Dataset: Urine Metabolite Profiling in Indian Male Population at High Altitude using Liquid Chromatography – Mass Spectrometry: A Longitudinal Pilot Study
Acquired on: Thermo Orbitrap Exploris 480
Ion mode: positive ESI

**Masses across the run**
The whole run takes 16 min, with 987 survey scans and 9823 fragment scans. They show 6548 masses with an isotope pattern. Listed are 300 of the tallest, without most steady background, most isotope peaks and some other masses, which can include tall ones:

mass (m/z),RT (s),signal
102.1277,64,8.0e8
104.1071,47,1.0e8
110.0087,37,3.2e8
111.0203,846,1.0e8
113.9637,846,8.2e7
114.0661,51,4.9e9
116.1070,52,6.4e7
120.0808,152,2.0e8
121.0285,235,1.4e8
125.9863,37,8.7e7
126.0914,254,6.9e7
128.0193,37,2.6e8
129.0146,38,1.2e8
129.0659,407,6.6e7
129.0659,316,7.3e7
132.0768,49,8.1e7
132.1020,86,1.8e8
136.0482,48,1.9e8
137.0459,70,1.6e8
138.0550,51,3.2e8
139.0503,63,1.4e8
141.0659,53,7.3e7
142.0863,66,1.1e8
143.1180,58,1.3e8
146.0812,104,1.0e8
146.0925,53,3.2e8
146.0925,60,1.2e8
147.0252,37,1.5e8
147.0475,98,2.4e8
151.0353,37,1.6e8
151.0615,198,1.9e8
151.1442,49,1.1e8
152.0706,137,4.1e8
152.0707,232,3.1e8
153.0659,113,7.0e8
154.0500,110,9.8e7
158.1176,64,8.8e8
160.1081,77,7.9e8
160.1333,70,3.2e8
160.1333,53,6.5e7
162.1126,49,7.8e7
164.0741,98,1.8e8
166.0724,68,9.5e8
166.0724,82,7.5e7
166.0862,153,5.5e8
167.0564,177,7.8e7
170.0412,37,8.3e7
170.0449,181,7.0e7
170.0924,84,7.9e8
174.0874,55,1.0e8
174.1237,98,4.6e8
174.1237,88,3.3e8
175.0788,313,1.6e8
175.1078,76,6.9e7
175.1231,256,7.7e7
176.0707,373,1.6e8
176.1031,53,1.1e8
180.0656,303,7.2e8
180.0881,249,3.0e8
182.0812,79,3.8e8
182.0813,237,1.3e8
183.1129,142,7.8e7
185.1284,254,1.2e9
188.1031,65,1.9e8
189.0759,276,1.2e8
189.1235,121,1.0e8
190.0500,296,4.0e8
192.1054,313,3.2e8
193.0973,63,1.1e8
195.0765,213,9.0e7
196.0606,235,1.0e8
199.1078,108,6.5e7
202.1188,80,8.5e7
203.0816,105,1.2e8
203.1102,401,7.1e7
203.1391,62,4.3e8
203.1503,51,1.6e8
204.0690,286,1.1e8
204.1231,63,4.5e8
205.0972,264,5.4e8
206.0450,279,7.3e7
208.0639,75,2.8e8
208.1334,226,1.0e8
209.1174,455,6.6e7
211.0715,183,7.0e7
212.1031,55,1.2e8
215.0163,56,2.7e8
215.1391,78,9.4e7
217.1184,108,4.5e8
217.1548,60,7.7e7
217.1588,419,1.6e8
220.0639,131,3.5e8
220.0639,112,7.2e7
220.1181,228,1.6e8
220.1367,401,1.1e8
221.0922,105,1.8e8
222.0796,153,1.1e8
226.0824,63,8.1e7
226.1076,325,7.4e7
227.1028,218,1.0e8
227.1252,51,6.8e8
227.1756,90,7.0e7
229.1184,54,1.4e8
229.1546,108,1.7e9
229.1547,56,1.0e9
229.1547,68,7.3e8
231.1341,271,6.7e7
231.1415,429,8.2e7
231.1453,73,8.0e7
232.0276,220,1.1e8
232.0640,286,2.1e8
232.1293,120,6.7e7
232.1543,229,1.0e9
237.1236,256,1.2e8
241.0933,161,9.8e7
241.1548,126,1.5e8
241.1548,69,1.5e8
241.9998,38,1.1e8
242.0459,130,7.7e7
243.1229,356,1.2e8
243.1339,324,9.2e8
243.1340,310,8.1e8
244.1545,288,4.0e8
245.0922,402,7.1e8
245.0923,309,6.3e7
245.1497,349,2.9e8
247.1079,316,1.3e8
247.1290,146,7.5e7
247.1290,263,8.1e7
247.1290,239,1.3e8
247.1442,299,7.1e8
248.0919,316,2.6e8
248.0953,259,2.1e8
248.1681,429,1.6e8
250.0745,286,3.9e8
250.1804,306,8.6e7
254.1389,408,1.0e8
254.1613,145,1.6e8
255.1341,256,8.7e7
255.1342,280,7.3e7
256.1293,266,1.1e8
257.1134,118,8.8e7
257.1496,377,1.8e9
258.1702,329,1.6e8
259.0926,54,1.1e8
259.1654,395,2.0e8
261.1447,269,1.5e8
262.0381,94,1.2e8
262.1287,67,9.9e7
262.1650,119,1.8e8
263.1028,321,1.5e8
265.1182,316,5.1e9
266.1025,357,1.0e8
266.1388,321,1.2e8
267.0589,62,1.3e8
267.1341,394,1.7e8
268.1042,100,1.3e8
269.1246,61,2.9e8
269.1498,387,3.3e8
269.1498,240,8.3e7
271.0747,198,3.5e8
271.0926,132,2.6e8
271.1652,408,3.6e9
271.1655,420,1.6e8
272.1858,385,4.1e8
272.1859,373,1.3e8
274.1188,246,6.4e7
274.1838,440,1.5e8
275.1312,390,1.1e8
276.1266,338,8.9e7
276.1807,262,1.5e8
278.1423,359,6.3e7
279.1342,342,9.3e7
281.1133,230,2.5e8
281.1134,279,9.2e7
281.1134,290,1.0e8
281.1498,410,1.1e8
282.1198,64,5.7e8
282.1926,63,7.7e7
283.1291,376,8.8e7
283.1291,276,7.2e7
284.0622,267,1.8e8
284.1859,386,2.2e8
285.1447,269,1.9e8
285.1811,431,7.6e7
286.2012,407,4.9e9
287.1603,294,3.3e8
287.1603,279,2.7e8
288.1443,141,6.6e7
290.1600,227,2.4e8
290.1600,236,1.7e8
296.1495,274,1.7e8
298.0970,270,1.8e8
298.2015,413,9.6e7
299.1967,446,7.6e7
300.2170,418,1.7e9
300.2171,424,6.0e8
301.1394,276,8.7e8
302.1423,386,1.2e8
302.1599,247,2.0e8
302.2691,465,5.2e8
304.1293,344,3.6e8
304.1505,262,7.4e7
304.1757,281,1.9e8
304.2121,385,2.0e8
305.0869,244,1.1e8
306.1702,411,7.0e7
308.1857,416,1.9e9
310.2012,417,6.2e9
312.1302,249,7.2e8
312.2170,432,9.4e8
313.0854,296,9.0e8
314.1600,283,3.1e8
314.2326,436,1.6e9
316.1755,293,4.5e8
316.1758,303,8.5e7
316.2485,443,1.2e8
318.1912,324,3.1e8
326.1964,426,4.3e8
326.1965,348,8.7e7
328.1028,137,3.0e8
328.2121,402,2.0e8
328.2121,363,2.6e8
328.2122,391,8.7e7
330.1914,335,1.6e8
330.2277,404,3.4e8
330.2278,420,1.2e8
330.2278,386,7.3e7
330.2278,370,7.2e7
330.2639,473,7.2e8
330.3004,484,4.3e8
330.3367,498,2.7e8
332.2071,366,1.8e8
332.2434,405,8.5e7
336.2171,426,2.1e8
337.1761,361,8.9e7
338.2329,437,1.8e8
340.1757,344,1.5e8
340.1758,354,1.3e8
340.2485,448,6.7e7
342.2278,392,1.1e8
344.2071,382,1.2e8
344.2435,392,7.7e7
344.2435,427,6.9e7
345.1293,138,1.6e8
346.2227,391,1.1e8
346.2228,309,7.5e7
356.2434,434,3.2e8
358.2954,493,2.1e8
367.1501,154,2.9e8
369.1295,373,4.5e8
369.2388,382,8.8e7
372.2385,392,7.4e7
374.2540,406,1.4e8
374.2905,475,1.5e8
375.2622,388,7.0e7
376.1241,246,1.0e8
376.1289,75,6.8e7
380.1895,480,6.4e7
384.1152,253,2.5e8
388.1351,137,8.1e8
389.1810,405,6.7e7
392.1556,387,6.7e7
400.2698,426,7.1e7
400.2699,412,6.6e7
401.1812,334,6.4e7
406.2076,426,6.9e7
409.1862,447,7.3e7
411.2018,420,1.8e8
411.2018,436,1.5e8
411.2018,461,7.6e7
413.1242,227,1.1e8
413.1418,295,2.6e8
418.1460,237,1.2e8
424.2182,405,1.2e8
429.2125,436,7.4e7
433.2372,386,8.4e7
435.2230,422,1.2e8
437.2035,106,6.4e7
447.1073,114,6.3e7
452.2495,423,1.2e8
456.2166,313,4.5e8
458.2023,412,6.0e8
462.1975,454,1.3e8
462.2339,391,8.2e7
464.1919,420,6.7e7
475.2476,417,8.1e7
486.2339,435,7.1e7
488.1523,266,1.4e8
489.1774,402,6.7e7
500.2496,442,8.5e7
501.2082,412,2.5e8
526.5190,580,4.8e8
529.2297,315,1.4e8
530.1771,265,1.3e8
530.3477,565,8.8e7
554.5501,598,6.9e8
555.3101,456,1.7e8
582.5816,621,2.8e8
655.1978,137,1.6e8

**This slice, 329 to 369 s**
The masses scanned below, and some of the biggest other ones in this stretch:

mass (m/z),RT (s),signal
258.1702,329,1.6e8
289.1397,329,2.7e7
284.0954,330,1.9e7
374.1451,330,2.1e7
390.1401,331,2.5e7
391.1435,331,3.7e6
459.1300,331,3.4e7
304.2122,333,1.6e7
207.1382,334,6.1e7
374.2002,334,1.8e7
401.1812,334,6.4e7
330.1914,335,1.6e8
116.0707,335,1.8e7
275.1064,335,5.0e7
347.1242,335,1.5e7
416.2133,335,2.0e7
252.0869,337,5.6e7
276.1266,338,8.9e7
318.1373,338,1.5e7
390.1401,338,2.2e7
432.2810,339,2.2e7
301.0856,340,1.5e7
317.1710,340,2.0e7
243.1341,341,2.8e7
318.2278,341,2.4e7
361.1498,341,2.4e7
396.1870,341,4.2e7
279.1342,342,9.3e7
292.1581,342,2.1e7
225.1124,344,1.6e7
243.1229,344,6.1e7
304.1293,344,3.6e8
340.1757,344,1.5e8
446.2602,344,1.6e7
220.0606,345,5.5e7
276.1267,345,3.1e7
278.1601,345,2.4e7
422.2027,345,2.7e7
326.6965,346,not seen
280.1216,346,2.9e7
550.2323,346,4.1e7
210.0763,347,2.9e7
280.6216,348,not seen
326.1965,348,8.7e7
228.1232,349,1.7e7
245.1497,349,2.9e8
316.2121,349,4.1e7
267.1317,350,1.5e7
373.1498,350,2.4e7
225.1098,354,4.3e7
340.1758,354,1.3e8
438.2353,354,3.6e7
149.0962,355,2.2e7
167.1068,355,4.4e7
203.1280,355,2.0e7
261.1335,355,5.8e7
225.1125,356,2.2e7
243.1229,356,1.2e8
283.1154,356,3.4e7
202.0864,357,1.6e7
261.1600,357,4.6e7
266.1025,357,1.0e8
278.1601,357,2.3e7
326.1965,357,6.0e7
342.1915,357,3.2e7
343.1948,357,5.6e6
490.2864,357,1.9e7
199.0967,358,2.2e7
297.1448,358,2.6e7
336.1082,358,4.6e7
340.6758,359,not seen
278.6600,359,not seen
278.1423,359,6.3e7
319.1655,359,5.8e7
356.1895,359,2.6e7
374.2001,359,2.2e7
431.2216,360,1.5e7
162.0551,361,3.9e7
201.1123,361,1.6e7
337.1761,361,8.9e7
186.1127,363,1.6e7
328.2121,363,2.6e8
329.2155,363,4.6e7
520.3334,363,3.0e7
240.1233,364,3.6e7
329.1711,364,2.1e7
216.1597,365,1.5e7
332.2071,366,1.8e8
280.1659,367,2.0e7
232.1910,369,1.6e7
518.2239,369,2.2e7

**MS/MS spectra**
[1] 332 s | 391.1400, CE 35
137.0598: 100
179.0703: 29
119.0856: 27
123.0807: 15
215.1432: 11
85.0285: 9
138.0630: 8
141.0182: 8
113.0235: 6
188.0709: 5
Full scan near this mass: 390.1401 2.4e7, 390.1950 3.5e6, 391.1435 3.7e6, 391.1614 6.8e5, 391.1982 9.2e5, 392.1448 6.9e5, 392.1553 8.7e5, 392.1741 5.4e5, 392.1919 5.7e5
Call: Candidate ion formulas, none certain: C21H19N4O4+ 0.70. If C21H19N4O4+: peaks explained: 188.0709 C11H10NO2+, 179.0703 C10H11O3+, 141.0182 C6H5O4+, 137.0598 C8H9O2+, 123.0807 C8H11O+, 119.0856 C9H11+, 113.0235 C5H5O3+, 85.0285 C4H5O2+.

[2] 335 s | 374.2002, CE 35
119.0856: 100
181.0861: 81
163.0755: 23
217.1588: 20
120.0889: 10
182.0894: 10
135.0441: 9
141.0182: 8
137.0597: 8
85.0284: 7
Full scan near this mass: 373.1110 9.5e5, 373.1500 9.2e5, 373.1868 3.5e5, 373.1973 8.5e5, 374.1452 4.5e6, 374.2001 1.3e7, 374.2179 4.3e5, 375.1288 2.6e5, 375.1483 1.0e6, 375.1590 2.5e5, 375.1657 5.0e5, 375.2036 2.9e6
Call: Candidate ion formulas, none certain: C18H32NO5S+ 0.52. Top candidate: [M+H]+ of C18H31NO5S. If C18H32NO5S+: assigned ions: 217.1588 C15H21O+, 181.0861 C10H13O3+, 163.0755 C10H11O2+, 141.0182 C6H5O4+, 137.0597 C8H9O2+, 135.0441 C8H7O2+, 119.0856 C9H11+, 85.0284 C4H5O2+.

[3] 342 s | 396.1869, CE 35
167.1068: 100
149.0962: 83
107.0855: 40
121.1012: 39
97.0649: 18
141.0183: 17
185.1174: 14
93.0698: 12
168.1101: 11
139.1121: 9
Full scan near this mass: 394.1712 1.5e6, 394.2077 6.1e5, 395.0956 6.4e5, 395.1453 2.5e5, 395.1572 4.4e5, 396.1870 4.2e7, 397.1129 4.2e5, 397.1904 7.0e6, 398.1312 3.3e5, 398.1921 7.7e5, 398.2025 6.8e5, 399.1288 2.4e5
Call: C16H30NO10+; most likely C16H26O10 as [M+NH4]+. No structure assigned. Confidence 0.99.
Peak assignments:
  93.0698 = C7H9+
  97.0649 = C6H9O+
  107.0855 = C8H11+
  121.1012 = C9H13+
  139.1121 = C9H15O+
  141.0183 = C6H5O4+
  149.0962 = C10H13O+
  167.1068 = C10H15O2+
  185.1174 = C10H17O3+

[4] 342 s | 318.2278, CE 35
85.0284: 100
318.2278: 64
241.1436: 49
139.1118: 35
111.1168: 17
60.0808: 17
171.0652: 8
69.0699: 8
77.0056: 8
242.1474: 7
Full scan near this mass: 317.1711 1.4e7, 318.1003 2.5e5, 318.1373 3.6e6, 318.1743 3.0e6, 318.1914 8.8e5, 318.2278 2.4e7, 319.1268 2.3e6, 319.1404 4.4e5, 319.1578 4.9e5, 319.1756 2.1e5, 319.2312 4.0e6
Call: [M+H]+ of CAR 9:0;O, C16H31NO5 (rule-based lipid annotation).
Peak assignments:
  60.0808 = C3H10N+
  69.0699 = C5H9+
  85.0284 = C4H5O2+
  111.1168 = C8H15+
  139.1118 = C9H15O+ (C7H17NO4 lost)
  171.0652 = C8H11O4+
  241.1436 = C13H21O4+
  318.2278 = C16H32NO5+ (precursor)

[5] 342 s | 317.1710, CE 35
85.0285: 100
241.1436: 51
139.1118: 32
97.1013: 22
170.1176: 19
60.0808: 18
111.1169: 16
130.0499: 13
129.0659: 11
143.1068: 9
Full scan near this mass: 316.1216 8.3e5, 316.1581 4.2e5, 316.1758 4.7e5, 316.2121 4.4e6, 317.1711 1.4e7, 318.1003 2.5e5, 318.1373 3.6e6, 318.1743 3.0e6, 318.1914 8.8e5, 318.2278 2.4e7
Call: Best ion formula, uncertain: C14H25N2O6+. Confidence 0.61.
Peak assignments:
  60.0808 = C3H10N+
  85.0285 = C4H5O2+
  97.1013 = C7H13+
  111.1169 = C8H15+
  129.0659 = C5H9N2O2+ (C9H16O4 lost)
  130.0499 = C5H8NO3+ (C9H17NO3 lost)
  139.1118 = C9H15O+ (C5H10N2O5 lost)
  143.1068 = C8H15O2+ (C6H10N2O4 lost)
  170.1176 = C9H16NO2+ (C5H9NO4 lost)
  241.1436 = C13H21O4+ (CH4N2O2 lost)

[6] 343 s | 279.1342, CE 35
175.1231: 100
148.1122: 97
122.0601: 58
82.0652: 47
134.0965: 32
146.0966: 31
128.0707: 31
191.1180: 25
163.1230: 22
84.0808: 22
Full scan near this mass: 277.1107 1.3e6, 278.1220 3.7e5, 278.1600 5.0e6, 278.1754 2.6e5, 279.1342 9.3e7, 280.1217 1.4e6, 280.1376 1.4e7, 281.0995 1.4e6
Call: Best ion formula, uncertain: C14H19N2O4+. Confidence 0.52.
Peak assignments:
  82.0652 = C5H8N+ (C9H11NO4 lost)
  84.0808 = C5H10N+ (C9H9NO4 lost)
  122.0601 = C7H8NO+ (C7H11NO3 lost)
  128.0707 = C6H10NO2+ (C8H9NO2 lost)
  134.0965 = C9H12N+ (C5H7NO4 lost)
  146.0966 = C10H12N+ (C4H7NO4 lost)
  148.1122 = C10H14N+ (C4H5NO4 lost)
  163.1230 = C10H15N2+ (C4H4O4 lost)
  175.1231 = C11H15N2+ (C3H4O4 lost)
  191.1180 = C11H15N2O+ (C3H4O3 lost)

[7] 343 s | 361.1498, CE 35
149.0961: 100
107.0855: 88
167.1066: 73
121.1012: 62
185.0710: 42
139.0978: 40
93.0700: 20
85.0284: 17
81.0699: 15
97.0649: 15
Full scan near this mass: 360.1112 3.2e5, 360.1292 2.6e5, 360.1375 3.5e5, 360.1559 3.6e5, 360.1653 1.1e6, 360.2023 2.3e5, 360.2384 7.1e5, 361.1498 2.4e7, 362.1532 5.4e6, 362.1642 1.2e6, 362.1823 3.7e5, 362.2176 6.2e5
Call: Best ion formula, uncertain: C16H25O9+. Confidence 0.77.
Peak assignments:
  81.0699 = C6H9+
  85.0284 = C4H5O2+
  93.0700 = C7H9+
  97.0649 = C6H9O+
  107.0855 = C8H11+
  121.1012 = C9H13+
  149.0961 = C10H13O+
  167.1066 = C10H15O2+ (C6H10O7 lost)

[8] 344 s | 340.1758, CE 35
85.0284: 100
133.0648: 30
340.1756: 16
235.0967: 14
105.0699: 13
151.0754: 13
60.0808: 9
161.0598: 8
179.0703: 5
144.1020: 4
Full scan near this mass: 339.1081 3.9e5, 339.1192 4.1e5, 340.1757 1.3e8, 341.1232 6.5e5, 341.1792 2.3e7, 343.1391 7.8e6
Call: The ion is C17H26NO6+. Confidence 1.00. Class: Fatty Acyls.
Peak assignments:
  60.0808 = C3H10N+
  85.0284 = C4H5O2+
  105.0699 = C8H9+
  133.0648 = C9H9O+
  144.1020 = C7H14NO2+ (C10H12O4 lost)
  151.0754 = C9H11O2+ (C8H15NO4 lost)
  161.0598 = C10H9O2+ (C7H17NO4 lost)
  179.0703 = C10H11O3+ (C7H15NO3 lost)
  235.0967 = C13H15O4+ (C4H11NO2 lost)
  340.1756 = C17H26NO6+ (precursor)

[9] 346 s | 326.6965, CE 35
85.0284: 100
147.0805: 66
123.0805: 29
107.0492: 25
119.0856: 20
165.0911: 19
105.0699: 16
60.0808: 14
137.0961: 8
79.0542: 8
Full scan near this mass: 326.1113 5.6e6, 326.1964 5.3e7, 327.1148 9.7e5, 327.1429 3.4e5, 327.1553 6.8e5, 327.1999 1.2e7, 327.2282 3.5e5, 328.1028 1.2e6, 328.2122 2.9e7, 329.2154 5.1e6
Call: Fragments with one fitting formula: 123.0805 C8H11O+, 119.0856 C9H11+, 107.0492 C7H7O+, 105.0699 C8H9+, 85.0284 C4H5O2+, 79.0542 C6H7+, 60.0808 C3H10N+.

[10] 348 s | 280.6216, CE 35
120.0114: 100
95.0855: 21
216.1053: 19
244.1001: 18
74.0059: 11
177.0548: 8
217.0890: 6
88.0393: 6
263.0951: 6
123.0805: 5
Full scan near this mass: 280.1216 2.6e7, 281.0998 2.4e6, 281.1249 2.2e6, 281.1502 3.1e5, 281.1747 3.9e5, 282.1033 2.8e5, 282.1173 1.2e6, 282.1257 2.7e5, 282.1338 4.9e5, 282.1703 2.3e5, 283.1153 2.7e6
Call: Unknown.

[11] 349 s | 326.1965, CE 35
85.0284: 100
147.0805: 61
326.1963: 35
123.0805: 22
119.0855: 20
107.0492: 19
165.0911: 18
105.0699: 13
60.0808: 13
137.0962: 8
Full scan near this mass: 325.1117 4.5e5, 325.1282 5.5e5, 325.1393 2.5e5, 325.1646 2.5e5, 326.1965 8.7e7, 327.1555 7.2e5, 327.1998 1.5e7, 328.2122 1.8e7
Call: Lipid: CAR 10:3;O (C17H27NO5, [M+H]+).
Peak assignments:
  60.0808 = C3H10N+
  85.0284 = C4H5O2+
  105.0699 = C8H9+
  107.0492 = C7H7O+
  119.0855 = C9H11+
  123.0805 = C8H11O+
  137.0962 = C9H13O+ (C8H15NO4 lost)
  147.0805 = C10H11O+ (C7H17NO4 lost)
  165.0911 = C10H13O2+ (C7H15NO3 lost)
  326.1963 = C17H28NO5+ (precursor)

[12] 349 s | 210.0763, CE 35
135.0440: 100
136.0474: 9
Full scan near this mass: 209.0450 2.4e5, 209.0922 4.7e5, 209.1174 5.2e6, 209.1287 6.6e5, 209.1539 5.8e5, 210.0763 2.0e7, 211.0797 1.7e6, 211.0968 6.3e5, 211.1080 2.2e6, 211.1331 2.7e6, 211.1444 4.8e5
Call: The ion is C10H12NO4+. Confidence 1.00.
Peak assignments:
  135.0440 = C8H7O2+ (C2H5NO2 lost)

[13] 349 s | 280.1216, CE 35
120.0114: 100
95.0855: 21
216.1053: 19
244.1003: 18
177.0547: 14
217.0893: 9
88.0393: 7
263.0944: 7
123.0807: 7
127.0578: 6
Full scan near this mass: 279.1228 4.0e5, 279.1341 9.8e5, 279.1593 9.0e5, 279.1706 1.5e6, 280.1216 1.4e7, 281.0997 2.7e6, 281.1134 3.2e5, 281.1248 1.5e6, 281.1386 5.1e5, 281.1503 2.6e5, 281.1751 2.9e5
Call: C11H22NO5S+; most likely C11H21NO5S as [M+H]+. No structure assigned. Confidence 0.97. Class: Carboxylic acids and derivatives.
Peak assignments:
  88.0393 = C3H6NO2+ (C8H16O3S lost)
  95.0855 = C7H11+ (C4H11NO5S lost)
  120.0114 = C3H6NO2S+ (C8H16O3 lost)
  123.0807 = C8H11O+
  127.0578 = C7H11S+ (C4H11NO5 lost)
  216.1053 = C10H18NO2S+ (CH2O2 + H2O lost)
  217.0893 = C10H17O3S+ (CH5NO2 lost)
  244.1003 = C11H18NO3S+ (2 H2O lost)
  263.0944 = C11H19O5S+ (NH3 lost)
Ranked candidates for C11H21NO5S [M+H]+:
  CCCCCC(O)C(SCC(N)C(=O)O)C(=O)O (in silico): 0.15
  something else: 0.85

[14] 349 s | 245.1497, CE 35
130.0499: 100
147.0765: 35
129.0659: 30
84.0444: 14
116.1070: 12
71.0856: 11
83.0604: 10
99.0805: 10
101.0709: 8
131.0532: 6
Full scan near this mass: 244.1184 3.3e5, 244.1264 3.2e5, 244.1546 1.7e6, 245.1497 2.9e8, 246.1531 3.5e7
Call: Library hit: C(CCC(N)=O)(NC(=O)CCCCC)C(=O)O; C11H20N2O4; [M+H]+. Stereochemistry is not determined.
Peak assignments:
  71.0856 = C5H11+ (*CCCCC)
  83.0604 = C4H7N2+ (C7H14O4 lost)
  84.0444 = C4H6NO+ (C7H15NO3 lost)
  99.0805 = C6H11O+ (*C(=O)CCCCC)
  101.0709 = C4H9N2O+ (C7H12O3 lost)
  116.1070 = C6H14NO+ (*NC(=O)CCCCC)
  129.0659 = C5H9N2O2+ (C6H12O2 lost)
  130.0499 = C5H8NO3+ (*C(CCC(N)=O)C(=O)O)
  147.0765 = C5H11N2O3+ (*NC(CCC(N)=O)C(=O)O)

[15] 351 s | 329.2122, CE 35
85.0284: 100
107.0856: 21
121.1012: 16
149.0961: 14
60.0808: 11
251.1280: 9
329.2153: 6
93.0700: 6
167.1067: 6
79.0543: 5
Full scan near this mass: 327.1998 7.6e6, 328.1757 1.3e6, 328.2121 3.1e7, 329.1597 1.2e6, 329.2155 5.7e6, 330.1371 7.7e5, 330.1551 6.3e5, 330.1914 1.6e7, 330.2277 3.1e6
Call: Fragments with one fitting formula: 167.1067 C10H15O2+, 149.0961 C10H13O+, 121.1012 C9H13+, 107.0856 C8H11+, 93.0700 C7H9+, 85.0284 C4H5O2+, 79.0543 C6H7+, 60.0808 C3H10N+.

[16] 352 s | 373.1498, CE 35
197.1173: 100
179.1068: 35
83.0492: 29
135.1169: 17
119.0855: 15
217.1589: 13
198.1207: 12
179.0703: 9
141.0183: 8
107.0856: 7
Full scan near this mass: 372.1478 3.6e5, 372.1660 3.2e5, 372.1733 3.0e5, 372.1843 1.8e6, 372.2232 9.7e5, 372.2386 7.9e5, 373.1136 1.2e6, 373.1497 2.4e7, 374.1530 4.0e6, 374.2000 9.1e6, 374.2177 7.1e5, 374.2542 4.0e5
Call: C17H25O9+; most likely C17H24O9 as [M+H]+. No structure assigned. Confidence 0.97.
Peak assignments:
  83.0492 = C5H7O+
  107.0856 = C8H11+
  119.0855 = C9H11+
  135.1169 = C10H15+
  141.0183 = C6H5O4+
  179.0703 = C10H11O3+ (C7H14O6 lost)
  179.1068 = C11H15O2+ (C6H10O7 lost)
  197.1173 = C11H17O3+ (C6H8O6 lost)
  217.1589 = C15H21O+ (C2H4O8 lost)

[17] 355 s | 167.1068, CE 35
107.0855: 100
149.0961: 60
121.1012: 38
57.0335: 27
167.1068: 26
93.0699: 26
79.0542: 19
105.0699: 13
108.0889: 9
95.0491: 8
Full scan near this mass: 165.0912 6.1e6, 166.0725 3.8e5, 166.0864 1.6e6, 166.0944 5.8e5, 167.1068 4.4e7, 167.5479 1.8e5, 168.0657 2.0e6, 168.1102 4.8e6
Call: The ion is C10H15O2+. Confidence 1.00.
Peak assignments:
  57.0335 = C3H5O+ (C7H10O lost)
  79.0542 = C6H7+ (C4H8O2 lost)
  93.0699 = C7H9+ (C3H6O2 lost)
  95.0491 = C6H7O+ (C4H8O lost)
  105.0699 = C8H9+ (C2H6O2 lost)
  107.0855 = C8H11+ (C2H4O2 lost)
  121.1012 = C9H13+ (CH2O2 lost)
  149.0961 = C10H13O+ (H2O lost)
  167.1068 = C10H15O2+ (precursor)

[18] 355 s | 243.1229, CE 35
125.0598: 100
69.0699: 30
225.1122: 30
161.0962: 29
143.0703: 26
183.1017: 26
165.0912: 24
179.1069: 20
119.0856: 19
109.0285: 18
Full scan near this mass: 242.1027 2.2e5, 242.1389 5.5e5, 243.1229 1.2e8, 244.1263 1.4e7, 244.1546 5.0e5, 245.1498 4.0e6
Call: The ion is C12H19O5+. Confidence 1.00.
Peak assignments:
  69.0699 = C5H9+ (C7H10O5 lost)
  109.0285 = C6H5O2+ (C6H14O3 lost)
  119.0856 = C9H11+ (C3H8O5 lost)
  125.0598 = C7H9O2+ (C5H10O3 lost)
  143.0703 = C7H11O3+ (C5H8O2 lost)
  161.0962 = C11H13O+
  165.0912 = C10H13O2+ (C2H6O3 lost)
  179.1069 = C11H15O2+ (CH2O2 + H2O lost)
  183.1017 = C10H15O3+ (C2H4O2 lost)
  225.1122 = C12H17O4+ (H2O lost)

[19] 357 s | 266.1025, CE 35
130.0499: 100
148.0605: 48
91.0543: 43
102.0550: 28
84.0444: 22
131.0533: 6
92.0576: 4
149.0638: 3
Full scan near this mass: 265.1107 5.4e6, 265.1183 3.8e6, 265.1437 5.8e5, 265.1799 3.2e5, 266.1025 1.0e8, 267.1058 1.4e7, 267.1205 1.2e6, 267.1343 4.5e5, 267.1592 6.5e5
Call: [M+H]+ of N-Phenylacetylglutamic acid (C13H15NO5); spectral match. C(CC(NC(=O)Cc1ccccc1)C(=O)O)C(=O)O A positional isomer or stereoisomer could give the same spectrum. Belongs to Organic acids and derivatives > Carboxylic acids and derivatives.
Peak assignments:
  84.0444 = C4H6NO+ (C9H10O4 lost)
  91.0543 = C7H7+ benzyl/tropylium
  102.0550 = C4H8NO2+ (C9H8O3 lost)
  130.0499 = C5H8NO3+ (C8H8O2 lost)
  148.0605 = C5H10NO4+ (*NC(CCC(=O)O)C(=O)O)

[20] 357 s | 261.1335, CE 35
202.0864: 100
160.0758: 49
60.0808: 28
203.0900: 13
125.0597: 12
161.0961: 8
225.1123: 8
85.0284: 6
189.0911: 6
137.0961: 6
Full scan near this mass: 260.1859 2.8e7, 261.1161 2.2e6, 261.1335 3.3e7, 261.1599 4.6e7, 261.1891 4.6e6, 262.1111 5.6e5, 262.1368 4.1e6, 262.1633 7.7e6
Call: The ion is C12H21O6+. Another ion of the same compound would help confirm this. Much of the strong signal is not assigned to this ion. The spectrum may be mixed.

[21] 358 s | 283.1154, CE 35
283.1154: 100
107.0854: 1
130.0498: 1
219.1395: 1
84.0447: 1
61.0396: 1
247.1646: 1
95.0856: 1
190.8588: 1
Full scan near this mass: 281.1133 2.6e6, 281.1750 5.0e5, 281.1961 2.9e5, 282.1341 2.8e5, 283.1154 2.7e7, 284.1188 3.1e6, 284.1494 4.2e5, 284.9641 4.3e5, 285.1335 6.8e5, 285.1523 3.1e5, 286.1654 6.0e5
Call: Elutes with scan 20, and the two masses fit one molecule, C12H20O6, as [M+H]+ there and [M+Na]+ here. The ion is then C12H20NaO6+.

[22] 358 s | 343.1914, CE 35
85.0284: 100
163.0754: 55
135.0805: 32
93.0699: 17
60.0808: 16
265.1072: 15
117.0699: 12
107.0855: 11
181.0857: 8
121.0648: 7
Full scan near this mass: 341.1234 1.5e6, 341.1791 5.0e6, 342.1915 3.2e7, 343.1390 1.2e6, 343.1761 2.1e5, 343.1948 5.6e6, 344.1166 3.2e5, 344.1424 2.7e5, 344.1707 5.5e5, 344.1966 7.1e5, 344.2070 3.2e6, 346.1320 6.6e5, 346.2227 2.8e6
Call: Fragments with one fitting formula: 135.0805 C9H11O+, 121.0648 C8H9O+, 117.0699 C9H9+, 107.0855 C8H11+, 93.0699 C7H9+, 85.0284 C4H5O2+, 60.0808 C3H10N+.

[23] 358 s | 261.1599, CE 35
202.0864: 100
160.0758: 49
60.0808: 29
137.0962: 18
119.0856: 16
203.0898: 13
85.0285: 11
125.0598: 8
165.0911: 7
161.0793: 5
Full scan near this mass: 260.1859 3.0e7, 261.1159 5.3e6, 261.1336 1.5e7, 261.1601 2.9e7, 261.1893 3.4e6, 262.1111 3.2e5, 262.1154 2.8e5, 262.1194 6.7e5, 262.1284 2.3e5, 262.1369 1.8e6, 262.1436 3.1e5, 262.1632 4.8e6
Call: [M]+ of C15H21N2O2; best candidate, uncertain: COC(=O)C(Cc1c[nH]c2ccccc12)[N+](C)(C)C. Confidence 0.68. Class: Carboxylic acids and derivatives.
Peak assignments:
  60.0808 = C3H10N+
  85.0285 = C4H5O2+ (C11H16N2 lost)
  119.0856 = C9H11+ (C6H10N2O2 lost)
  125.0598 = C7H9O2+ (C8H12N2 lost)
  137.0962 = C9H13O+ (C6H8N2O lost)
  160.0758 = C10H10NO+ (C5H11NO lost)
  165.0911 = C10H13O2+ (C5H8N2 lost)
  202.0864 = C12H12NO2+ (C3H9N lost)
Ranked candidates for C15H21N2O2 [M]+:
  COC(=O)C(Cc1c[nH]c2ccccc12)[N+](C)(C)C: 0.68
  something else: 0.32

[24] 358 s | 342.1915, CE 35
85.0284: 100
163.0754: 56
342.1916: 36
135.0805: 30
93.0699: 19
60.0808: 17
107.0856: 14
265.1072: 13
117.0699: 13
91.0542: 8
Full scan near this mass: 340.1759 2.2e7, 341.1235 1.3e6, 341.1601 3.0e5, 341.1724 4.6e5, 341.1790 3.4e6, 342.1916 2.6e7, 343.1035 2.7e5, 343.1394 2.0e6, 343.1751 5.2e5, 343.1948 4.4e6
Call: Lipid: CAR 10:3;O2 (C17H27NO6, [M+H]+). The places of the oxygens and of any double bond are not determined.
Peak assignments:
  60.0808 = C3H10N+
  85.0284 = C4H5O2+
  91.0542 = C7H7+
  93.0699 = C7H9+
  107.0856 = C8H11+
  117.0699 = C9H9+
  135.0805 = C9H11O+
  163.0754 = C10H11O2+ (C7H17NO4 lost)
  265.1072 = C14H17O5+
  342.1916 = C17H28NO6+ (precursor)

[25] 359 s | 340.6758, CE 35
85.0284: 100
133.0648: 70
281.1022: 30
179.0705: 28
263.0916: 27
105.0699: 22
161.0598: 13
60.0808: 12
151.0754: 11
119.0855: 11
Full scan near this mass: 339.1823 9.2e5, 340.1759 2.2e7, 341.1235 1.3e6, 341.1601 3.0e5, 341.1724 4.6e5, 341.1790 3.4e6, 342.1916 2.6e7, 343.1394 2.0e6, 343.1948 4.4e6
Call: Fragments with one fitting formula: 119.0855 C9H11+, 105.0699 C8H9+, 85.0284 C4H5O2+, 60.0808 C3H10N+.

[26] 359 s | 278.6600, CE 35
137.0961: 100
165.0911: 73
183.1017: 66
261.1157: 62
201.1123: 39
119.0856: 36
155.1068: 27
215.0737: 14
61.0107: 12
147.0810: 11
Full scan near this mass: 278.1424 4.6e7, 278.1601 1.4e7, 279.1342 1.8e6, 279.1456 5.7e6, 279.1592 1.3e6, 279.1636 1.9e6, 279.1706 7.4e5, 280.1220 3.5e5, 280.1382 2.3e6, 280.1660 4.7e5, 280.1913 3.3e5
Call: No annotation.

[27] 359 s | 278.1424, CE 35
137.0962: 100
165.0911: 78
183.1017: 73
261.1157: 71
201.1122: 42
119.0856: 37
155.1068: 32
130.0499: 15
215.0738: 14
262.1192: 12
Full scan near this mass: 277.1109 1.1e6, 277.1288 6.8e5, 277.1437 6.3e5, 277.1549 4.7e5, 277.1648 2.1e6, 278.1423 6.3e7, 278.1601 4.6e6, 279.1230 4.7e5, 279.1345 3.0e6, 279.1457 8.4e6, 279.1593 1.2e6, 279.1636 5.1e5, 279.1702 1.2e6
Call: The ion is C12H24NO4S+. Confidence 0.99.
Peak assignments:
  119.0856 = C9H11+
  137.0962 = C9H13O+
  155.1068 = C9H15O2+ (C3H9NO2S lost)
  165.0911 = C10H13O2+
  183.1017 = C10H15O3+
  201.1122 = C10H17O4+ (C2H7NS lost)
  215.0738 = C10H15O3S+
  261.1157 = C12H21O4S+ (NH3 lost)

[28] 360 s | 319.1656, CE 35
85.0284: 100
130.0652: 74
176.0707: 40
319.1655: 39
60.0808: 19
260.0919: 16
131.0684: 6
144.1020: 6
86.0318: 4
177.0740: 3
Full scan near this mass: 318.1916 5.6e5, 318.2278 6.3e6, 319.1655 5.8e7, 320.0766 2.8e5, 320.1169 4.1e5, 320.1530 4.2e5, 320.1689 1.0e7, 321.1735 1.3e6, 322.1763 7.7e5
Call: [M+H]+ of C17H22N2O4, probably C[N+](C)(C)CC(CC(=O)[O-])OC(=O)Cc1c[nH]c2ccccc12. Confidence 0.72.
Peak assignments:
  60.0808 = C3H10N+ protonated trimethylamine
  85.0284 = C4H5O2+ acylcarnitine marker
  130.0652 = C9H8N+ indolylmethyl (quinolinium)
  144.1020 = C7H14NO2+ (*C(CC(=O)[O-])C[N+](C)(C)C)
  176.0707 = C10H10NO2+ (*OC(=O)Cc1c[nH]c2ccccc12)
  260.0919 = C14H14NO4+ (C3H9N lost)
  319.1655 = C17H23N2O4+ (precursor)
Ranked candidates for C17H22N2O4 [M+H]+:
  C[N+](C)(C)CC(CC(=O)[O-])OC(=O)Cc1c[nH]c2ccccc12: 0.72
  something else: 0.28

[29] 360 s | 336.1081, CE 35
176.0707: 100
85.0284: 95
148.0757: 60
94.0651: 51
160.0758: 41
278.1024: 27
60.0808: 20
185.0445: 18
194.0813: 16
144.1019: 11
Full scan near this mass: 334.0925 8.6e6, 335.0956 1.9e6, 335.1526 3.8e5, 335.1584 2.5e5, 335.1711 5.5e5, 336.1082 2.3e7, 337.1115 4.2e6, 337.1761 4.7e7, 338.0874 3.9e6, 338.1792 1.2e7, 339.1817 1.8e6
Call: The ion is C16H18NO7+. Confidence 1.00. Class: Organooxygen compounds.
Peak assignments:
  60.0808 = C3H10N+
  85.0284 = C4H5O2+
  94.0651 = C6H8N+
  148.0757 = C9H10NO+ (C7H8O6 lost)
  160.0758 = C10H10NO+ (C6H8O6 lost)
  176.0707 = C10H10NO2+ (C6H8O5 lost)
  185.0445 = C8H9O5+ (C8H9NO2 lost)
  194.0813 = C10H12NO3+ (C6H6O4 lost)
  278.1024 = C14H16NO5+ (C2H2O2 lost)

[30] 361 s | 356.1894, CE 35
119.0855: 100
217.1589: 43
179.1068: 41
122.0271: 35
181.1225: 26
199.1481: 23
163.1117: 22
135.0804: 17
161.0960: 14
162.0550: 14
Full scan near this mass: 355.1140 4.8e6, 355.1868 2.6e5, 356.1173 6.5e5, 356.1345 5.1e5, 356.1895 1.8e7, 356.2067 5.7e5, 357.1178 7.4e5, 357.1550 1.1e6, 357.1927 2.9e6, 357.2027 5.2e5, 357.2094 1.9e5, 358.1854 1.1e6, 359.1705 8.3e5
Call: Best ion formula, uncertain: C18H30NO4S+. This spectrum alone may not be enough to confirm it. Confidence 0.77.
Peak assignments:
  119.0855 = C9H11+
  122.0271 = C3H8NO2S+
  135.0804 = C9H11O+
  161.0960 = C11H13O+ (C7H17NO3S lost)
  162.0550 = C9H8NO2+
  163.1117 = C11H15O+ (C7H15NO3S lost)
  179.1068 = C11H15O2+ (C7H15NO2S lost)
  181.1225 = C11H17O2+ (C7H13NO2S lost)
  199.1481 = C15H19+
  217.1589 = C15H21O+ (C3H9NO3S lost)

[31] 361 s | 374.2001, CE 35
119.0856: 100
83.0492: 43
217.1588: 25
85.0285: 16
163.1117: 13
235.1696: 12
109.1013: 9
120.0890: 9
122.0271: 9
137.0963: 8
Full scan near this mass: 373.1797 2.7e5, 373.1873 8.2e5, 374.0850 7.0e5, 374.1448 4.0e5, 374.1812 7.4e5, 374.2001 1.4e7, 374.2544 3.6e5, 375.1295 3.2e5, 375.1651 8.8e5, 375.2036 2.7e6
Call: Ion C18H32NO5S+; neutral C18H31NO5S, RDBE 4; structure open.
Peak assignments:
  83.0492 = C5H7O+
  85.0285 = C4H5O2+
  109.1013 = C8H13+
  119.0856 = C9H11+
  122.0271 = C3H8NO2S+
  137.0963 = C9H13O+
  163.1117 = C11H15O+
  217.1588 = C15H21O+
  235.1696 = C15H23O2+ (C3H9NO3S lost)

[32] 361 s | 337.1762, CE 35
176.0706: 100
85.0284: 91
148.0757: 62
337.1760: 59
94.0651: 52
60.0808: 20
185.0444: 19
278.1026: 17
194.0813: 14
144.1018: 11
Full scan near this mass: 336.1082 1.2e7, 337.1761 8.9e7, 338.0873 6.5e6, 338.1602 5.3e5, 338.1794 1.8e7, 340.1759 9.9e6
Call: C17H25N2O5+; most likely C17H24N2O5 as [M+H]+. No structure assigned. Confidence 0.90.
Peak assignments:
  60.0808 = C3H10N+
  85.0284 = C4H5O2+
  94.0651 = C6H8N+
  144.1018 = C7H14NO2+ (C10H11NO3 lost)
  148.0757 = C9H10NO+ (C8H15NO4 lost)
  176.0706 = C10H10NO2+ (C7H15NO3 lost)
  185.0444 = C8H9O5+ (C9H16N2 lost)
  194.0813 = C10H12NO3+ (C7H13NO2 lost)
  278.1026 = C14H16NO5+ (C3H9N lost)
  337.1760 = C17H25N2O5+ (precursor)
Ranked candidates for C17H24N2O5 [M+H]+:
  C[N+](C)(C)CC(CC(=O)[O-])OC(=O)CCC(=O)Nc1ccccc1 (in silico): 0.22
  something else: 0.78

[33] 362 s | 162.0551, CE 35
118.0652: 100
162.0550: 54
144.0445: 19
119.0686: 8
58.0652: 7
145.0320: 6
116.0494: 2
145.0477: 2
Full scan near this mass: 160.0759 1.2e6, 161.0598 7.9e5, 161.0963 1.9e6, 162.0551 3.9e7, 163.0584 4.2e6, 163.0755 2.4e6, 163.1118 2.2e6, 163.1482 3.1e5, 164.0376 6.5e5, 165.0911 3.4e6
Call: The ion is C9H8NO2+. Confidence 1.00. Class: Indoles and derivatives.
Peak assignments:
  118.0652 = C8H8N+ (CO2 lost)
  144.0445 = C9H6NO+ (H2O lost)
  162.0550 = C9H8NO2+ (precursor)

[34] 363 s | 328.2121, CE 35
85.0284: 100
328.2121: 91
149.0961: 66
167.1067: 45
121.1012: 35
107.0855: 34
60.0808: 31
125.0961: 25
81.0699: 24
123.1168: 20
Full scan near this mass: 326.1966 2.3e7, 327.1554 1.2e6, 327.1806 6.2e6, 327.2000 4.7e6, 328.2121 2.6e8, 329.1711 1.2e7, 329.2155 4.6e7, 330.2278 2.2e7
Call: Lipid: CAR 10:2;O (C17H29NO5, [M+H]+). Only the carbons, unsaturation and extra oxygens of the chain are known.
Peak assignments:
  60.0808 = C3H10N+
  81.0699 = C6H9+
  85.0284 = C4H5O2+
  107.0855 = C8H11+
  121.1012 = C9H13+
  123.1168 = C9H15+
  125.0961 = C8H13O+
  149.0961 = C10H13O+ (C7H17NO4 lost)
  167.1067 = C10H15O2+ (C7H15NO3 lost)
  328.2121 = C17H30NO5+ (precursor)

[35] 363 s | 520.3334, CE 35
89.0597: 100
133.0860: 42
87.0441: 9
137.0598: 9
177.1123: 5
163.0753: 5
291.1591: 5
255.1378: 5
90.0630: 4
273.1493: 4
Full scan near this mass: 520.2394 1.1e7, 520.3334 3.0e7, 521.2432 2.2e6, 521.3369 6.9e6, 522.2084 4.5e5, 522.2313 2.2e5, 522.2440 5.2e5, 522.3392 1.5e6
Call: Level 3: C22H46O12 | [M+NH4]+ | undecaethylene glycol or isomer | OCCOCCOCCOCCOCCOCCOCCOCCOCCOCCOCCO. Compound class: Organic oxygen compounds > Organooxygen compounds.
Peak assignments:
  87.0441 = C4H7O2+
  89.0597 = C4H9O2+
  133.0860 = C6H13O3+
  177.1123 = C8H17O4+

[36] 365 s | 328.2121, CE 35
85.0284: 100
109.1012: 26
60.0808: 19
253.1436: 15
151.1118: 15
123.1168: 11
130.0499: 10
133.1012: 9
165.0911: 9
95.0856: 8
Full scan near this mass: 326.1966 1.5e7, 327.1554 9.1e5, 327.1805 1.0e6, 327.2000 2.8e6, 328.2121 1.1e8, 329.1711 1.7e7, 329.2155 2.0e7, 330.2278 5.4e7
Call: Level 3: CAR 10:2;O | C17H29NO5 | [M+H]+. The places of the oxygens and of any double bond are not determined.
Peak assignments:
  60.0808 = C3H10N+
  85.0284 = C4H5O2+
  95.0856 = C7H11+
  109.1012 = C8H13+
  123.1168 = C9H15+
  130.0499 = C5H8NO3+ (C12H22O2 lost)
  133.1012 = C10H13+ (C7H17NO5 lost)
  151.1118 = C10H15O+ (C7H15NO4 lost)
  165.0911 = C10H13O2+ (C7H17NO3 lost)
  253.1436 = C14H21O4+ (C3H9NO lost)

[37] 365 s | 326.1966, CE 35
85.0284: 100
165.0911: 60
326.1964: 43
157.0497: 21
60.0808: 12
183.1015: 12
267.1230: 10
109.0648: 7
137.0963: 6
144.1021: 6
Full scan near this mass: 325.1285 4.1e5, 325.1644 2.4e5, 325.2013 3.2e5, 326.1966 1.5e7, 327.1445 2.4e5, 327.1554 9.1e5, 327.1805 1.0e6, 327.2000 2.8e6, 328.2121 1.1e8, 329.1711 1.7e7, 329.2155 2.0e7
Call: acylcarnitine; CAR 10:3;O; C17H27NO5; [M+H]+. The places of the oxygens and of any double bond are not determined.
Peak assignments:
  60.0808 = C3H10N+
  85.0284 = C4H5O2+
  109.0648 = C7H9O+
  137.0963 = C9H13O+ (C8H15NO4 lost)
  144.1021 = C7H14NO2+ (C10H14O3 lost)
  157.0497 = C7H9O4+ (C10H19NO lost)
  165.0911 = C10H13O2+ (C7H15NO3 lost)
  183.1015 = C10H15O3+ (C7H13NO2 lost)
  267.1230 = C14H19O5+ (C3H9N lost)
  326.1964 = C17H28NO5+ (precursor)

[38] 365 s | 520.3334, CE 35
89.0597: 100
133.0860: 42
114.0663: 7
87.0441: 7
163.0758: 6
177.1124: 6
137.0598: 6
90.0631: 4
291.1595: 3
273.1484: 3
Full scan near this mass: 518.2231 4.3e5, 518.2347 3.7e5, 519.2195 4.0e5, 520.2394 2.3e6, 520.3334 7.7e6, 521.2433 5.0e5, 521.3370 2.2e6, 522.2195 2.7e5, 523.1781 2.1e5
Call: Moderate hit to undecaethylene glycol, OCCOCCOCCOCCOCCOCCOCCOCCOCCOCCOCCO; C22H46O12 as [M+NH4]+. The formula is firmer than the structure. (Organic oxygen compounds > Organooxygen compounds).
Peak assignments:
  87.0441 = C4H7O2+
  89.0597 = C4H9O2+
  133.0860 = C6H13O3+
  177.1124 = C8H17O4+

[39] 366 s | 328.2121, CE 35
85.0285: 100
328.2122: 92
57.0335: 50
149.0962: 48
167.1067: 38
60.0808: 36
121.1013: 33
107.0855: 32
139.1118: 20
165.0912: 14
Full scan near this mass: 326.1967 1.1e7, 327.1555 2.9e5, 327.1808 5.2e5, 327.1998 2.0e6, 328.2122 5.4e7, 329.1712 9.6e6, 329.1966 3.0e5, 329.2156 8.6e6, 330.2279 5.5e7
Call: Fragments are those of a acylcarnitine. Mass fits CAR 10:2;O, C17H29NO5, as [M+H]+. Only the carbons, unsaturation and extra oxygens of the chain are known.
Peak assignments:
  57.0335 = C3H5O+
  60.0808 = C3H10N+
  85.0285 = C4H5O2+
  107.0855 = C8H11+
  121.1013 = C9H13+
  139.1118 = C9H15O+ (C8H15NO4 lost)
  149.0962 = C10H13O+ (C7H17NO4 lost)
  165.0912 = C10H13O2+ (C7H17NO3 lost)
  167.1067 = C10H15O2+ (C7H15NO3 lost)
  328.2122 = C17H30NO5+ (precursor)

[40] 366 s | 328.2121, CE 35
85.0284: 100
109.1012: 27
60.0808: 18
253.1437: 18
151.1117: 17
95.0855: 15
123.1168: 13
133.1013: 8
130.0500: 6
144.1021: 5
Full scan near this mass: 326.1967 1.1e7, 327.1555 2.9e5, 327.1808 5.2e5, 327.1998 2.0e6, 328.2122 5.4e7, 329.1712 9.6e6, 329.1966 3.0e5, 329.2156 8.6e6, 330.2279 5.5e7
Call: Level 3: CAR 10:2;O | C17H29NO5 | [M+H]+.
Peak assignments:
  60.0808 = C3H10N+
  85.0284 = C4H5O2+
  95.0855 = C7H11+
  109.1012 = C8H13+
  123.1168 = C9H15+
  130.0500 = C5H8NO3+ (C12H22O2 lost)
  133.1013 = C10H13+ (C7H17NO5 lost)
  144.1021 = C7H14NO2+ (C10H16O3 lost)
  151.1117 = C10H15O+ (C7H15NO4 lost)
  253.1437 = C14H21O4+ (C3H9NO lost)

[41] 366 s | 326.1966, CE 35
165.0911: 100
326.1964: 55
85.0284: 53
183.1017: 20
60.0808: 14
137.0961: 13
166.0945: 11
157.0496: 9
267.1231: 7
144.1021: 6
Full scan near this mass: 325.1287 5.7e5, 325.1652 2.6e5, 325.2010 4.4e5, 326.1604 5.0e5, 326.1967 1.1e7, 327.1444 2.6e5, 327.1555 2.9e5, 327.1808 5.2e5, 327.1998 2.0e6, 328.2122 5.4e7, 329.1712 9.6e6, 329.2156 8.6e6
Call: Lipid: CAR 10:3;O (C17H27NO5, [M+H]+). The places of the oxygens and of any double bond are not determined.
Peak assignments:
  60.0808 = C3H10N+
  85.0284 = C4H5O2+
  137.0961 = C9H13O+ (C8H15NO4 lost)
  144.1021 = C7H14NO2+ (C10H14O3 lost)
  157.0496 = C7H9O4+ (C10H19NO lost)
  165.0911 = C10H13O2+ (C7H15NO3 lost)
  183.1017 = C10H15O3+ (C7H13NO2 lost)
  267.1231 = C14H19O5+ (C3H9N lost)
  326.1964 = C17H28NO5+ (precursor)

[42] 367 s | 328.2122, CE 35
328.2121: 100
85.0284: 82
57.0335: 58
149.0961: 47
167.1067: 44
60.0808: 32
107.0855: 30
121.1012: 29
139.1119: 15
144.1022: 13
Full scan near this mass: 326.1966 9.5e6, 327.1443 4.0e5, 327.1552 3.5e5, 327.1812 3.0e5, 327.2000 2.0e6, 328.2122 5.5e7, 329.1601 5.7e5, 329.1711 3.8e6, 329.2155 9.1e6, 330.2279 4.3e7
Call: Fragments are those of a acylcarnitine. Mass fits CAR 10:2;O, C17H29NO5, as [M+H]+.
Peak assignments:
  57.0335 = C3H5O+
  60.0808 = C3H10N+
  85.0284 = C4H5O2+
  107.0855 = C8H11+
  121.1012 = C9H13+
  139.1119 = C9H15O+ (C8H15NO4 lost)
  144.1022 = C7H14NO2+ (C10H16O3 lost)
  149.0961 = C10H13O+ (C7H17NO4 lost)
  167.1067 = C10H15O2+ (C7H15NO3 lost)
  328.2121 = C17H30NO5+ (precursor)

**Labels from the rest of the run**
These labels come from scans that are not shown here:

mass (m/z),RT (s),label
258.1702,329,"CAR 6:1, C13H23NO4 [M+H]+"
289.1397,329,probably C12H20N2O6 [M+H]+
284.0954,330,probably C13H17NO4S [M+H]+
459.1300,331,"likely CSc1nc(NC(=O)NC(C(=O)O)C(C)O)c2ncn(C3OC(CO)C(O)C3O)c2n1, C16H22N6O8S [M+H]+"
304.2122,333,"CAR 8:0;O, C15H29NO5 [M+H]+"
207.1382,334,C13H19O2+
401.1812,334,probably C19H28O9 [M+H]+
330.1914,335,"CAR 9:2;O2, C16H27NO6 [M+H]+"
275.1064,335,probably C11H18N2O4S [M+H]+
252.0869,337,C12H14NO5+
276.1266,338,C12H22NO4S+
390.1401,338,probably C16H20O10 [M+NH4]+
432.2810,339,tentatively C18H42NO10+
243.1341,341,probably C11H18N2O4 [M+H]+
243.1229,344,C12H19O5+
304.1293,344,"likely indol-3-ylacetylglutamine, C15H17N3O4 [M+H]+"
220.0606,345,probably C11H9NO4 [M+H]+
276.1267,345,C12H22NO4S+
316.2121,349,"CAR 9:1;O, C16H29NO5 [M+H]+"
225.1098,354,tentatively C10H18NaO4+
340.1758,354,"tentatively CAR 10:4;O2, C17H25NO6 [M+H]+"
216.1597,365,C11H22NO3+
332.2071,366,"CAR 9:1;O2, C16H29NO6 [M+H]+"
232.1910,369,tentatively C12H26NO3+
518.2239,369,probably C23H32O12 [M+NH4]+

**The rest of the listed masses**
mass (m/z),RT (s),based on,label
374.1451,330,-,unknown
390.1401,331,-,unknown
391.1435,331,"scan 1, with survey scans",probably an isotope peak of 390.1401
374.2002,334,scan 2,unknown
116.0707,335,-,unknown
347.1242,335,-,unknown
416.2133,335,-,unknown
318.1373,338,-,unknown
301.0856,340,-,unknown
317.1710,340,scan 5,tentatively C14H25N2O6+
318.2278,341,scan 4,"CAR 9:0;O, C16H31NO5 [M+H]+"
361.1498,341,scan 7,tentatively C16H25O9+
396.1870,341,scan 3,probably C16H26O10 [M+NH4]+
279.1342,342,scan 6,tentatively C14H19N2O4+
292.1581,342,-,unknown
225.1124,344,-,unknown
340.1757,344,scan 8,C17H26NO6+
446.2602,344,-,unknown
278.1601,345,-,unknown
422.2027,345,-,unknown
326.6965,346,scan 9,unknown
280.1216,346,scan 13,probably C11H21NO5S [M+H]+
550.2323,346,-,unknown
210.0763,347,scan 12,C10H12NO4+
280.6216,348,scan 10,unknown
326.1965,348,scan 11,"CAR 10:3;O, C17H27NO5 [M+H]+"
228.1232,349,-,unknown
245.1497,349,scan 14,"putatively CCCCCC(=O)NC(CCC(N)=O)C(=O)O, C11H20N2O4 [M+H]+"
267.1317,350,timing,probably [M+Na]+ of the molecule that gives 245.1497 (putatively CCCCCC(=O)NC(CCC(N)=O)C(=O)O)
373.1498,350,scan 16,probably C17H24O9 [M+H]+
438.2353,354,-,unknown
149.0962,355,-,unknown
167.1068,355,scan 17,C10H15O2+
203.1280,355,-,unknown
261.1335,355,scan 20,"probably C12H21O6+ (the spectrum may be mixed), which with 283.1154, 243.1229 and 225.1125 fits [M+H]+ of C12H20O6"
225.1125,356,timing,probably [M+H-2H2O]+ of the molecule that gives 261.1335 (C12H20O6)
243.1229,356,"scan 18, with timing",probably [M+H-H2O]+ of the molecule that gives 261.1335 (C12H20O6)
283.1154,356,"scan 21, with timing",probably [M+Na]+ of the molecule that gives 261.1335 (C12H20O6)
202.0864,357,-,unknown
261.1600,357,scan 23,"tentatively COC(=O)C(Cc1c[nH]c2ccccc12)[N+](C)(C)C, C15H21N2O2 [M]+"
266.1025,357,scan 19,"putatively N-Phenylacetylglutamic acid, C13H15NO5 [M+H]+"
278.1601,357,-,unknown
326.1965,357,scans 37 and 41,"CAR 10:3;O, C17H27NO5 [M+H]+"
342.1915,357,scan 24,"CAR 10:3;O2, C17H27NO6 [M+H]+"
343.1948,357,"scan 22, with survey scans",probably an isotope peak of 342.1915
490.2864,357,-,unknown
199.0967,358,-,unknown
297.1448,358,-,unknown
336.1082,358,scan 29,C16H18NO7+
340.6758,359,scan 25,unknown
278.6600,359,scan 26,unknown
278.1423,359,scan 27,C12H24NO4S+
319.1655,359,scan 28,"likely C[N+](C)(C)CC(CC(=O)[O-])OC(=O)Cc1c[nH]c2ccccc12, C17H22N2O4 [M+H]+"
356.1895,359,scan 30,tentatively C18H30NO4S+
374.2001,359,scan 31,C18H32NO5S+
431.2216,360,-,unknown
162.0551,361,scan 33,C9H8NO2+
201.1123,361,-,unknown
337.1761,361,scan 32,probably C17H24N2O5 [M+H]+
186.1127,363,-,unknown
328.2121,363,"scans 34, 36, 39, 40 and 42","CAR 10:2;O, C17H29NO5 [M+H]+"
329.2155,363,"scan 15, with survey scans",probably an isotope peak of 328.2121
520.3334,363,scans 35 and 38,"tentatively undecaethylene glycol or an isomer, C22H46O12 [M+NH4]+, usually a lab contaminant"
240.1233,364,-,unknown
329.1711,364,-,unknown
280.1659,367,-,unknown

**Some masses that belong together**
- At 349 s, 2 masses probably come from one molecule, putatively CCCCCC(=O)NC(CCC(N)=O)C(=O)O (C11H20N2O4): 245.1497 [M+H]+ and 267.1317 [M+Na]+.
- At 355 s, 4 masses probably come from one molecule, C12H20O6: 261.1335 [M+H]+, 283.1154 [M+Na]+, 243.1229 [M+H-H2O]+ and 225.1125 [M+H-2H2O]+.